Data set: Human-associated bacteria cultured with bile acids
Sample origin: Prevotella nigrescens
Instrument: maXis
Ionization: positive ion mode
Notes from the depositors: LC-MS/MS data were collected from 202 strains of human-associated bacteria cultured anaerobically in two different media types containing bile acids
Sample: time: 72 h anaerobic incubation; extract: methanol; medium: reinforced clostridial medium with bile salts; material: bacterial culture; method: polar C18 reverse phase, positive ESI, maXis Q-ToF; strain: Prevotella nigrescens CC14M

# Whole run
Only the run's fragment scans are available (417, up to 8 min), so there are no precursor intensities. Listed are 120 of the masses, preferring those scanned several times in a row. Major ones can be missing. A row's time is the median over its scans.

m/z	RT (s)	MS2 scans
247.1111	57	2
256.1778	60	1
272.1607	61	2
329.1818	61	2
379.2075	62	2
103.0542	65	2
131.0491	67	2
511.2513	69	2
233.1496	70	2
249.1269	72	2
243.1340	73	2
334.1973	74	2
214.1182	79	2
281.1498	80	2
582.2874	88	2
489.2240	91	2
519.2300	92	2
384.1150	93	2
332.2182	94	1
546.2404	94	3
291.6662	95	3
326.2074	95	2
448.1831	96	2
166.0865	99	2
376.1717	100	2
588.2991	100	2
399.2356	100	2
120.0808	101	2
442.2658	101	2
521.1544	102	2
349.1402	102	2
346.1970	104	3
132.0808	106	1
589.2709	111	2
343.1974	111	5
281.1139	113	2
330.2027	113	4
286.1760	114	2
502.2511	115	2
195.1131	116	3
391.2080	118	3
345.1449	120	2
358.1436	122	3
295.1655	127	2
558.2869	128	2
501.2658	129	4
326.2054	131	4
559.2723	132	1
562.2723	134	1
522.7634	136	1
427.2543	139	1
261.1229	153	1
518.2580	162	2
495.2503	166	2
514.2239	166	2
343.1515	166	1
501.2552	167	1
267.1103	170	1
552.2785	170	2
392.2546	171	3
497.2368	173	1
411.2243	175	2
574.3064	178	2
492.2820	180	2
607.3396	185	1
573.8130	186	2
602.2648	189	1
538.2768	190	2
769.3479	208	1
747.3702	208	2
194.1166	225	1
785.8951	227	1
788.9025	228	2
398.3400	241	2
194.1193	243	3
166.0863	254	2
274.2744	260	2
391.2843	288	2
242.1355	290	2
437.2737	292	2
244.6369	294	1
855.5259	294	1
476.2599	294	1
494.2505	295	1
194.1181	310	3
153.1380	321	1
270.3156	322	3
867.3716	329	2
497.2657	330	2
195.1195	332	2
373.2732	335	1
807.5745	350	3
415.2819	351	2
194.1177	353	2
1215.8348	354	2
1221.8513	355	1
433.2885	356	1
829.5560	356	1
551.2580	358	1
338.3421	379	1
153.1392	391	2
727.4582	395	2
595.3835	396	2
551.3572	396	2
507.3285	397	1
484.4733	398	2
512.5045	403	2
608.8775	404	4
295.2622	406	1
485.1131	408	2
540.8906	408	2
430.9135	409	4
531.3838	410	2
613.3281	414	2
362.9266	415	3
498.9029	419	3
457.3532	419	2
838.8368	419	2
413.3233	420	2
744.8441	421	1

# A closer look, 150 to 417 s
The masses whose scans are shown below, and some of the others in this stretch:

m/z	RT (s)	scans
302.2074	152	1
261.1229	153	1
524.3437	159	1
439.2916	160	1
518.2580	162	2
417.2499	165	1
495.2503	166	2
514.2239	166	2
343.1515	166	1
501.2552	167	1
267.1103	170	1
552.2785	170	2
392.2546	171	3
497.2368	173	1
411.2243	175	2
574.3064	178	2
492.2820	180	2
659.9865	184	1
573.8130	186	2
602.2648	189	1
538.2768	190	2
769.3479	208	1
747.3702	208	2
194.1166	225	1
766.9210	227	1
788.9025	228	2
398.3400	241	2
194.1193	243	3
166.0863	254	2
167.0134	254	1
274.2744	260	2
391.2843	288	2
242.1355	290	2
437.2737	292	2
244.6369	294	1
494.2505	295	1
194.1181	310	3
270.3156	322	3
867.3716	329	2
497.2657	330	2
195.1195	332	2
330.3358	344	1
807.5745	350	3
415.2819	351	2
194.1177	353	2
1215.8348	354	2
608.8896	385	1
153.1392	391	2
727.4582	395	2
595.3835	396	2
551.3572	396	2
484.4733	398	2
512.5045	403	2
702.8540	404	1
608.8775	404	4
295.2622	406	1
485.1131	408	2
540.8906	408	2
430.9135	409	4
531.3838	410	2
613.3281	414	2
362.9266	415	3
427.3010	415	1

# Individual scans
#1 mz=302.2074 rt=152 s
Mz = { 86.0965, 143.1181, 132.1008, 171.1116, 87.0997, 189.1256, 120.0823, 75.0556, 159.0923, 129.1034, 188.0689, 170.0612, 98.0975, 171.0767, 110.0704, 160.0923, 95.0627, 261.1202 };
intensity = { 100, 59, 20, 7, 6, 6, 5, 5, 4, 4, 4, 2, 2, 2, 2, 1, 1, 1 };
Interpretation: Likely formula C14H27N3O4 ([M+H]+, ion C14H28N3O4+). Estimated probability 0.97.
Chance of each structure for C14H27N3O4 [M+H]+:
  CC(C)CC(N)C(=O)NCC(=O)NC(CC(C)C)C(=O)O: 0.13
  Leu-Gly-Ile, CCC(C)C(NC(=O)CNC(=O)C(N)CC(C)C)C(=O)O: 0.08
  Ile-Gly-Leu, CCC(C)C(N)C(=O)NCC(=O)NC(CC(C)C)C(=O)O: 0.07
  Ile-Gly-Ile, CCC(C)C(N)C(=O)NCC(=O)NC(C(=O)O)C(C)CC: 0.05
  other: 0.67
Fragment ions:
  75.0556: C2H7N2O+
  86.0965: C5H12N+
  143.1181: C7H15N2O+ loss of C7H13NO3
  159.0923: C10H11N2+

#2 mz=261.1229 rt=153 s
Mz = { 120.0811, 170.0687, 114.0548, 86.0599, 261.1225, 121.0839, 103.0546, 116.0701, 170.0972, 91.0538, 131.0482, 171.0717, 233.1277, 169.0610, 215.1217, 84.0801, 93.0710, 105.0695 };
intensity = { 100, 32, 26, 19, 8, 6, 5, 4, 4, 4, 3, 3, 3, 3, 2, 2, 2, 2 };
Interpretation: Level 3: C14H16N2O3 | [M+H]+ | cyclo(Phe-4-Hyp) or isomer | O=C1NC(Cc2ccccc2)C(=O)N2CC(O)CC12. Belongs to Organic acids and derivatives / Carboxylic acids and derivatives.
Fragment ions:
  103.0546: C8H7+ loss of C6H10N2O3
  114.0548: C5H8NO2+ loss of C9H9NO
  120.0811: C8H10N+ loss of C6H7NO3
  131.0482: C9H7O+ loss of C5H10N2O2
  170.0687: C7H10N2O3+•
  233.1277: C13H17N2O2+ loss of CO
  261.1225: C14H17N2O3+ precursor

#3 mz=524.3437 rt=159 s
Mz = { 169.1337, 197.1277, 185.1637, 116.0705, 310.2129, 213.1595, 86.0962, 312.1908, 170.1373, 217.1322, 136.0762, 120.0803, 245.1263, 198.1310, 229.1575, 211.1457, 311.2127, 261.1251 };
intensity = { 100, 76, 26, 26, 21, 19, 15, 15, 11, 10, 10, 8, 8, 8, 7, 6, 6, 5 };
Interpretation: Likely formula C26H45N5O6 ([M+H]+, ion C26H46N5O6+). Estimated probability 0.97. Class: Polypeptides.
Chance of each structure for C26H45N5O6 [M+H]+:
  CC(C)CC(NC(=O)C(N)C(C)C)C(=O)N1CCCC1C(=O)NC(C(=O)N1CCCC1C(=O)O)C(C)C: 0.45
  CCC(C)C(NC(=O)C(N)C(C)C)C(=O)N1CCCC1C(=O)NC(C(=O)N1CCCC1C(=O)O)C(C)C (in silico): 0.05
  other: 0.50
Fragment ions:
  86.0962: C5H12N+
  116.0705: C5H10NO2+
  120.0803: C8H10N+
  136.0762: C8H10NO+
  169.1337: C9H17N2O+
  197.1277: C10H17N2O2+
  213.1595: C11H21N2O2+
  310.2129: C16H28N3O3+
  312.1908: C15H26N3O4+

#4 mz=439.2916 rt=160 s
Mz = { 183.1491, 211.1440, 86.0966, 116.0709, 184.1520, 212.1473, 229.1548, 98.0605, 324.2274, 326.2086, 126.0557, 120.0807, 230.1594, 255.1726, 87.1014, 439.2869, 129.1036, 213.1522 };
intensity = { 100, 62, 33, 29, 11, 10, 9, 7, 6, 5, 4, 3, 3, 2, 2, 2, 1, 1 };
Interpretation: Likely formula C22H38N4O5 ([M+H]+, ion C22H39N4O5+). Estimated probability 0.98. Class: Polypeptides.
Chance of each structure for C22H38N4O5 [M+H]+:
  CC(C)CC(N)C(=O)N1CCCC1C(=O)NC(CC(C)C)C(=O)N1CCCC1C(=O)O (in silico): 0.07
  CCC(C)C(N)C(=O)N1CCCC1C(=O)NC(CC(C)C)C(=O)N1CCCC1C(=O)O (in silico): 0.04
  CCC(C)C(NC(=O)C1CCCN1C(=O)C(N)CC(C)C)C(=O)N1CCCC1C(=O)O (in silico): 0.03
  other: 0.86
Fragment ions:
  86.0966: C5H12N+
  98.0605: C5H8NO+
  116.0709: C5H10NO2+
  126.0557: C6H8NO2+
  183.1491: C10H19N2O+
  211.1440: C11H19N2O2+
  229.1548: C11H21N2O3+
  324.2274: C17H30N3O3+ loss of C5H9NO2
  439.2869: C22H39N4O5+ precursor

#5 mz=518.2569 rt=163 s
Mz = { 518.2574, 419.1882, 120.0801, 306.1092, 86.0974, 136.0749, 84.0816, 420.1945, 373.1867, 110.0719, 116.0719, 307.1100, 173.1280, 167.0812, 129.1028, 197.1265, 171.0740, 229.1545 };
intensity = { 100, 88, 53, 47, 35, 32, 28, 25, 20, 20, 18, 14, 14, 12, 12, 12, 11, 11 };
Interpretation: Likely formula C23H37N5O7 ([M+Na]+, ion C23H37N5NaO7+). A better scan would help confirm this. Estimated probability 0.92.
Fragment ions:
  84.0816: C5H10N+
  86.0974: C5H12N+
  110.0719: C5H8N3+
  120.0801: C8H10N+
  129.1028: C6H13N2O+
  136.0749: C8H10NO+
  167.0812: C8H11N2O2+
  171.0740: C5H12N2NaO3+
  173.1280: C8H17N2O2+
  197.1265: C8H18N2NaO2+
  229.1545: C11H21N2O3+
  306.1092: C14H16N3O5+
  419.1882: C18H28N4NaO6+ loss of C5H9NO
  518.2574: C23H37N5NaO7+ precursor

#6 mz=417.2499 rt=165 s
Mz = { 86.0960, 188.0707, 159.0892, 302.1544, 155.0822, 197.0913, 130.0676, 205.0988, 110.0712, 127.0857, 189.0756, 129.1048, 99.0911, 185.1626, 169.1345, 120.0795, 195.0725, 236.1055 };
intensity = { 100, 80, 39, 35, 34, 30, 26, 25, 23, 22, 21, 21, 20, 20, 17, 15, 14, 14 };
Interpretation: Likely formula C22H32N4O4 ([M+H]+, ion C22H33N4O4+). Estimated probability 0.80.
Chance of each structure for C22H32N4O4 [M+H]+:
  CC(C)CC(N)C(=O)NC(C(=O)NC(Cc1c[nH]c2ccccc12)C(=O)O)C(C)C: 0.10
  CCC(C)C(N)C(=O)NC(C(=O)NC(Cc1c[nH]c2ccccc12)C(=O)O)C(C)C: 0.10
  CCC(C)C(NC(=O)C(N)C(C)C)C(=O)NC(Cc1c[nH]c2ccccc12)C(=O)O: 0.04
  CCCC(NC(=O)C(N)C(C)CC)C(=O)NC(Cc1c[nH]c2ccccc12)C(=O)O (in silico): 0.04
  CCCC(N)C(=O)NC(C(=O)NC(Cc1c[nH]c2ccccc12)C(=O)O)C(C)CC (in silico): 0.04
  other: 0.68
Fragment ions:
  86.0960: C5H12N+
  99.0911: C5H11N2+
  110.0712: C5H8N3+
  127.0857: C6H11N2O+
  155.0822: C7H11N2O2+
  169.1345: C9H17N2O+
  188.0707: C11H10NO2+
  197.0913: C9H13N2O3+
  236.1055: C13H16O4+•
  302.1544: C21H20NO+

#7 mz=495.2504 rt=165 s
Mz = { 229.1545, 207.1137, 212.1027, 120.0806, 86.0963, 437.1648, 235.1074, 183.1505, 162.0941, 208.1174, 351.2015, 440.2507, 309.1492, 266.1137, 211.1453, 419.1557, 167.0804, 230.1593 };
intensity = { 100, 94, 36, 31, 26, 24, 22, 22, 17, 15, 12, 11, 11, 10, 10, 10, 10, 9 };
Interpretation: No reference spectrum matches. No formula scored well. Small ions: 120.0806 C8H10N+, 86.0963 C5H12N+. Commonly read as 120.0806 (phenylalanine immonium), 86.0963 (leucine or isoleucine immonium), though other structures fit.

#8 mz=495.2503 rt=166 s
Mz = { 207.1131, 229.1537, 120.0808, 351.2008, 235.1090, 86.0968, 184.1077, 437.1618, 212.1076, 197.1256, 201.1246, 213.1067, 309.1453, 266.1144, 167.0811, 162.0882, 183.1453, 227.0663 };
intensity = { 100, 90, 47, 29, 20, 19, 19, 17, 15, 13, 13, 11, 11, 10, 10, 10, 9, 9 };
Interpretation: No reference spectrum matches. No formula scored well. Small ions: 120.0808 C8H10N+, 86.0968 C5H12N+. Commonly read as 120.0808 (phenylalanine immonium), 86.0968 (leucine or isoleucine immonium), though other structures fit.

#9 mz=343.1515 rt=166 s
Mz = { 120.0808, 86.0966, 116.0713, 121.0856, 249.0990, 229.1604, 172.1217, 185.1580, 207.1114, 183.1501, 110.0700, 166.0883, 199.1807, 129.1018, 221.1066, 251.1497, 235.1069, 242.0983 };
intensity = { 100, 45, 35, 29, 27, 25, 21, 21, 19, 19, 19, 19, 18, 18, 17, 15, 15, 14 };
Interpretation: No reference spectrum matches. No formula scored well. Small ions: 120.0808 C8H10N+, 116.0713 C5H10NO2+, 86.0966 C5H12N+. Commonly read as 120.0808 (phenylalanine immonium), 86.0966 (leucine or isoleucine immonium), though other structures fit.

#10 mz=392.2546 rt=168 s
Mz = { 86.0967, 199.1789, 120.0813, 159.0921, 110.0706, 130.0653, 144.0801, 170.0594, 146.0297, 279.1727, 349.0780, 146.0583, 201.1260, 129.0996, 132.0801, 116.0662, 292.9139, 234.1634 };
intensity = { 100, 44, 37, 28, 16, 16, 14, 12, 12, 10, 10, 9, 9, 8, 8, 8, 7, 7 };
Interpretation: Likely formula C21H33N3O4 ([M+H]+, ion C21H34N3O4+). Estimated probability 0.76.
Chance of each structure for C21H33N3O4 [M+H]+:
  Leu-Leu-Phe, CC(C)CC(N)C(=O)NC(CC(C)C)C(=O)NC(Cc1ccccc1)C(=O)O: 0.22
  Leu-Ile-Phe, CCC(C)C(NC(=O)C(N)CC(C)C)C(=O)NC(Cc1ccccc1)C(=O)O: 0.08
  Leu-Phe-Leu, CC(C)CC(N)C(=O)NC(Cc1ccccc1)C(=O)NC(CC(C)C)C(=O)O: 0.06
  Ile-Leu-Phe, CCC(C)C(N)C(=O)NC(CC(C)C)C(=O)NC(Cc1ccccc1)C(=O)O: 0.05
  Ile-Phe-Leu, CCC(C)C(N)C(=O)NC(Cc1ccccc1)C(=O)NC(CC(C)C)C(=O)O: 0.04
  other: 0.55
Fragment ions:
  86.0967: C5H12N+
  110.0706: C5H8N3+
  120.0813: C8H10N+
  130.0653: C9H8N+
  132.0801: C9H10N+
  144.0801: C10H10N+
  159.0921: C10H11N2+
  170.0594: C11H8NO+

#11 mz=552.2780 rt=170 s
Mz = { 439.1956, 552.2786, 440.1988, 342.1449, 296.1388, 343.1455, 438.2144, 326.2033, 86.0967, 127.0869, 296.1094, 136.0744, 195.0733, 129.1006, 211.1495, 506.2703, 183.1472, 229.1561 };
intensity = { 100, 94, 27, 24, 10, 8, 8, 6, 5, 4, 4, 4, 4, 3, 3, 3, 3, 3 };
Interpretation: Likely formula C27H39N5O6 ([M+Na]+, ion C27H39N5NaO6+). Estimated probability 0.96. Class: Polypeptides.
Chance of each structure for C27H39N5O6 [M+Na]+:
  CCC(C)C(NC(=O)C1CCCN1C(=O)C(Cc1ccccc1)NC(=O)C1CCCN1C(=O)CN)C(=O)O: 0.48
  CC(C)CC(NC(=O)C1CCCN1C(=O)C(Cc1ccccc1)NC(=O)C1CCCN1C(=O)CN)C(=O)O: 0.11
  other: 0.41
Fragment ions:
  86.0967: C5H12N+
  127.0869: C6H11N2O+
  296.1388: C17H18N3O2+
  552.2786: C27H39N5NaO6+ precursor

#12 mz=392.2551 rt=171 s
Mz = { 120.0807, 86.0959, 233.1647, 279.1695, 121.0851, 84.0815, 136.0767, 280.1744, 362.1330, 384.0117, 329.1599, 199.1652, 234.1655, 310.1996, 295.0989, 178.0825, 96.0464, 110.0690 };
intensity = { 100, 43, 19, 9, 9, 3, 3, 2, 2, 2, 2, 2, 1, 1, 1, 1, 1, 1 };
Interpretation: [M+H]+ of C21H33N3O4; a weak lead is Phe-Leu-Ile, CCC(C)C(NC(=O)C(CC(C)C)NC(=O)C(N)Cc1ccccc1)C(=O)O or something close to it. Estimated probability 0.52. Class: Polypeptides.
Fragment ions:
  86.0959: C5H12N+
  120.0807: C8H10N+
  233.1647: C14H21N2O+ loss of C7H13NO3
  279.1695: C15H23N2O3+ loss of C6H11NO

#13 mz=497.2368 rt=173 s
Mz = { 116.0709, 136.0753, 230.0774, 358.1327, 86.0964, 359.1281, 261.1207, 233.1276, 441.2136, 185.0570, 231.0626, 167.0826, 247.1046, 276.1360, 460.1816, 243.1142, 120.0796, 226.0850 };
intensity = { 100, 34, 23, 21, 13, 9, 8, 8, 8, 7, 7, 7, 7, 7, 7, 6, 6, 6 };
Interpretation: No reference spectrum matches. No formula scored well. Small ions: 116.0709 C5H10NO2+, 86.0964 C5H12N+.

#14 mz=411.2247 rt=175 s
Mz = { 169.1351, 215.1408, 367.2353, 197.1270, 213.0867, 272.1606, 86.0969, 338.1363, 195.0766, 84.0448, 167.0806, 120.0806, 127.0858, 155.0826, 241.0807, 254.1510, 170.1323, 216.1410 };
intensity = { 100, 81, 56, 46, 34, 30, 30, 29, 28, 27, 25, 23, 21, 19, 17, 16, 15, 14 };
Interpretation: Tentative composition C19H31N4O6+. A better scan would help confirm this. Estimated probability 0.78.
Fragment ions:
  84.0448: C4H6NO+
  86.0969: C5H12N+
  120.0806: C8H10N+
  127.0858: C6H11N2O+
  167.0806: C8H11N2O2+
  195.0766: C9H11N2O3+
  213.0867: C9H13N2O4+ loss of C10H18N2O2
  215.1408: C13H17N3+•
  241.0807: C10H13N2O5+ loss of C9H18N2O
  272.1606: C12H22N3O4+ loss of C7H9NO2
  338.1363: C15H20N3O6+ loss of C4H11N
  367.2353: C18H31N4O4+ loss of CO2

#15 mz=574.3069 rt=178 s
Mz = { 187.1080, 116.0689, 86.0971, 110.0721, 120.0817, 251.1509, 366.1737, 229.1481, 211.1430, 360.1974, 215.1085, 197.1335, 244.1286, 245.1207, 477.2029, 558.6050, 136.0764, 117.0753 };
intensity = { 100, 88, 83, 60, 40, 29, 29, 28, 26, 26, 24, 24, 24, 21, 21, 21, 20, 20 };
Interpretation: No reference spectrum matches. No formula scored well. Small ions: 136.0764 C8H10NO+, 120.0817 C8H10N+, 86.0971 C5H12N+. Commonly read as 136.0764 (tyrosine immonium), 120.0817 (phenylalanine immonium), 86.0971 (leucine or isoleucine immonium), though other structures fit.

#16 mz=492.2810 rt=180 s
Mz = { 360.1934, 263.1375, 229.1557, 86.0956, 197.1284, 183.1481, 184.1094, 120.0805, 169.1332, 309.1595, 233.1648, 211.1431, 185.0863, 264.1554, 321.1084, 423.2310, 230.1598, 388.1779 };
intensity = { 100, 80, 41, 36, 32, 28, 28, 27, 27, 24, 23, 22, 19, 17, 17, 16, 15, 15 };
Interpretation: Tentative composition C22H39N5NaO6+. This spectrum alone may not be enough to confirm it. Estimated probability 0.62.
Fragment ions:
  86.0956: C5H12N+
  120.0805: C8H10N+
  169.1332: C9H17N2O+
  184.1094: C11H15NNa+
  197.1284: C10H17N2O2+
  233.1648: C14H21N2O+
  309.1595: C19H21N2O2+

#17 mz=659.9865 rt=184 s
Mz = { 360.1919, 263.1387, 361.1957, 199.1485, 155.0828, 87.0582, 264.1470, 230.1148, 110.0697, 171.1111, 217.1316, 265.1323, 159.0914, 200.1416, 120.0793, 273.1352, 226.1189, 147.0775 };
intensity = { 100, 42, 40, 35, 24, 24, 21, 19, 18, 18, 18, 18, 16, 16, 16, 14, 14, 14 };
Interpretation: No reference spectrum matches. No formula scored well. Small ions: 159.0914 C10H11N2+. Commonly read as 159.0914 (tryptophan immonium), though other structures fit.

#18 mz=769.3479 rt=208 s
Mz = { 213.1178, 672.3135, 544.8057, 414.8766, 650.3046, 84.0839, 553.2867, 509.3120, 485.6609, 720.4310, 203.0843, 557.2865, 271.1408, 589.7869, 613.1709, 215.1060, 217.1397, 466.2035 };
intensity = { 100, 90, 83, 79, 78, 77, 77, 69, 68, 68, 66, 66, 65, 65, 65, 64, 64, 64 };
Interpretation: Tentative composition C39H50N6NaO9+. This ion alone may not settle the call.

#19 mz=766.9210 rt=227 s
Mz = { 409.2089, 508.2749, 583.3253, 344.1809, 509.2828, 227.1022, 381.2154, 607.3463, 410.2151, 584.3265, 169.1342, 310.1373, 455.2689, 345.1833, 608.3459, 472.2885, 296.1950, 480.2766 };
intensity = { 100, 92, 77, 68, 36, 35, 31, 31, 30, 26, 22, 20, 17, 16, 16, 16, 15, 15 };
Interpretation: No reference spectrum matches. No formula scored well. Small ions: 169.1342 C9H17N2O+.

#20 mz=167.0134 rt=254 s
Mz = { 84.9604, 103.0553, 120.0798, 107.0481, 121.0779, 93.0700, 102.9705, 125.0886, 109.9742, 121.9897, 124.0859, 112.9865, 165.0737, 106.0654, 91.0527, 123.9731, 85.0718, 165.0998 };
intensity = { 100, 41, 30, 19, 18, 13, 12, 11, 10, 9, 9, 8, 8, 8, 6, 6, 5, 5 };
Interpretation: Reads as inorganic or metal-containing ion. Estimated probability 0.80.

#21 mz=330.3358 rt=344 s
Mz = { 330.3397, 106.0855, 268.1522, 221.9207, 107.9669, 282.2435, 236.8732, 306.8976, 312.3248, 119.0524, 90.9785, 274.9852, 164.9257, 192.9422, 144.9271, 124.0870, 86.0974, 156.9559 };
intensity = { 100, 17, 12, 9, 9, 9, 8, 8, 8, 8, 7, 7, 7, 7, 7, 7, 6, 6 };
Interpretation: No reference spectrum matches. No formula scored well. Neutral losses: H2O to 312.3248. Small ions: 106.0855 C4H12NO2+.

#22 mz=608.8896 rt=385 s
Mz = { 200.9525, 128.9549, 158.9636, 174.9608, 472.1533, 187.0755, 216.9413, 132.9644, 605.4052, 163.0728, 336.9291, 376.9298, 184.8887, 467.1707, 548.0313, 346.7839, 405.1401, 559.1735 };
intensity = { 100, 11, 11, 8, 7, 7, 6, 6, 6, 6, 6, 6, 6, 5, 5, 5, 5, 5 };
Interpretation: Reads as inorganic or metal-containing ion. Estimated probability 0.65.

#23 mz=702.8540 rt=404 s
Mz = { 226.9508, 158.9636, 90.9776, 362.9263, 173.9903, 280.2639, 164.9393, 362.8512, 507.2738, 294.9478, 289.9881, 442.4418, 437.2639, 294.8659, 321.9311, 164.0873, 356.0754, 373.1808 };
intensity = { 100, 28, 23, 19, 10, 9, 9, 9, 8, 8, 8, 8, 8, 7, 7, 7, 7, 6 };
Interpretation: Probably not a sample metabolite as such: salt cluster ion, C7H14O21P2Na9+. A better scan would help confirm this. Estimated probability 0.80.

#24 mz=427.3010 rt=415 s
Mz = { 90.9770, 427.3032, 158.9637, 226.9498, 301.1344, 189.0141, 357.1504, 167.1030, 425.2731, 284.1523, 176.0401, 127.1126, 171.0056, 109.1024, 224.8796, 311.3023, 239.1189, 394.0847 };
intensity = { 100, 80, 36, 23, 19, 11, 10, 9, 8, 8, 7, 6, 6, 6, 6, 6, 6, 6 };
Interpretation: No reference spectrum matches. No formula scored well. Small ions: 127.1126 C8H15O+.

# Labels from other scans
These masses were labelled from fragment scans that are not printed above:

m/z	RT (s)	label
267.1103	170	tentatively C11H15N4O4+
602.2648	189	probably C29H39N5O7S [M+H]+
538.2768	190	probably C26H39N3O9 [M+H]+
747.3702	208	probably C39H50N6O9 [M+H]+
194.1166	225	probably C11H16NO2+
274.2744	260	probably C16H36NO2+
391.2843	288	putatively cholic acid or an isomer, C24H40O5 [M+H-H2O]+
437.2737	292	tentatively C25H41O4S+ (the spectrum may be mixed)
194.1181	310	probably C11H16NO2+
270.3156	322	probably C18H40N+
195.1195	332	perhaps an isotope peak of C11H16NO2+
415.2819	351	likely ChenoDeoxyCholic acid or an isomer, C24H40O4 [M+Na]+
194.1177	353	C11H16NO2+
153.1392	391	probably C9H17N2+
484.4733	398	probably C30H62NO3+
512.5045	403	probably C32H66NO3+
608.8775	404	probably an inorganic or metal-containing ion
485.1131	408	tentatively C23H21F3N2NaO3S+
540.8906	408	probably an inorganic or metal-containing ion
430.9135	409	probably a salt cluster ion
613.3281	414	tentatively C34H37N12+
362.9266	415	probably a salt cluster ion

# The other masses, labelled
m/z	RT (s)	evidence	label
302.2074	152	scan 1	probably C14H27N3O4 [M+H]+
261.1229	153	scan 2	tentatively cyclo(Phe-4-Hyp) or an isomer, C14H16N2O3 [M+H]+
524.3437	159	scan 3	probably C26H45N5O6 [M+H]+
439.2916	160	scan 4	probably C22H38N4O5 [M+H]+
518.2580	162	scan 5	probably C23H37N5O7 [M+Na]+
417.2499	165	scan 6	probably C22H32N4O4 [M+H]+
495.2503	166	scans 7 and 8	not assigned
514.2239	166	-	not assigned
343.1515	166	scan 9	not assigned
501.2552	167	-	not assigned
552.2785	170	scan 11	probably C27H39N5O6 [M+Na]+
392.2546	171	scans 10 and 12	tentatively Phe-Leu-Ile or an isomer, C21H33N3O4 [M+H]+
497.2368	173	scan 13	not assigned
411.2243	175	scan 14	tentatively C19H31N4O6+
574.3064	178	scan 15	not assigned
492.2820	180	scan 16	tentatively C22H39N5NaO6+
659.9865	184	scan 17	not assigned
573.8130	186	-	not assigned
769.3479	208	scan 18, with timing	probably [M+Na]+ of the molecule that gives 747.3702 (C39H50N6O9)
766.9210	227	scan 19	not assigned
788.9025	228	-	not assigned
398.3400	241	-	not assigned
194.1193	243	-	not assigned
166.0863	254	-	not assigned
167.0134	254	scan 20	probably an inorganic or metal-containing ion
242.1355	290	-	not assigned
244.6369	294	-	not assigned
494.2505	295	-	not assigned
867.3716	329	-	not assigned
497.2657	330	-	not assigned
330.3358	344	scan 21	not assigned
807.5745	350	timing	probably [2M+Na]+ of the molecule that gives 415.2819 (likely ChenoDeoxyCholic acid or an isomer)
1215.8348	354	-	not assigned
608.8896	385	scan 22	probably an inorganic or metal-containing ion
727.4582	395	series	probably an ethoxylated polymer, one of a series 44.026 Da apart in neutral mass
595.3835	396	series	probably an ethoxylated polymer, one of a series 44.026 Da apart in neutral mass
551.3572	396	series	probably an ethoxylated polymer, one of a series 44.026 Da apart in neutral mass
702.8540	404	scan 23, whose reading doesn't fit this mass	not assigned
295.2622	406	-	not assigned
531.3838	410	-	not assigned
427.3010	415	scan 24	not assigned

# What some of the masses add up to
- At 208 s, 2 masses probably come from one molecule, C39H50N6O9: 747.3702 [M+H]+ and 769.3479 [M+Na]+.
- At 351 s, 2 masses probably come from one molecule, likely ChenoDeoxyCholic acid or an isomer (C24H40O4): 415.2819 [M+Na]+ and 807.5745 [2M+Na]+.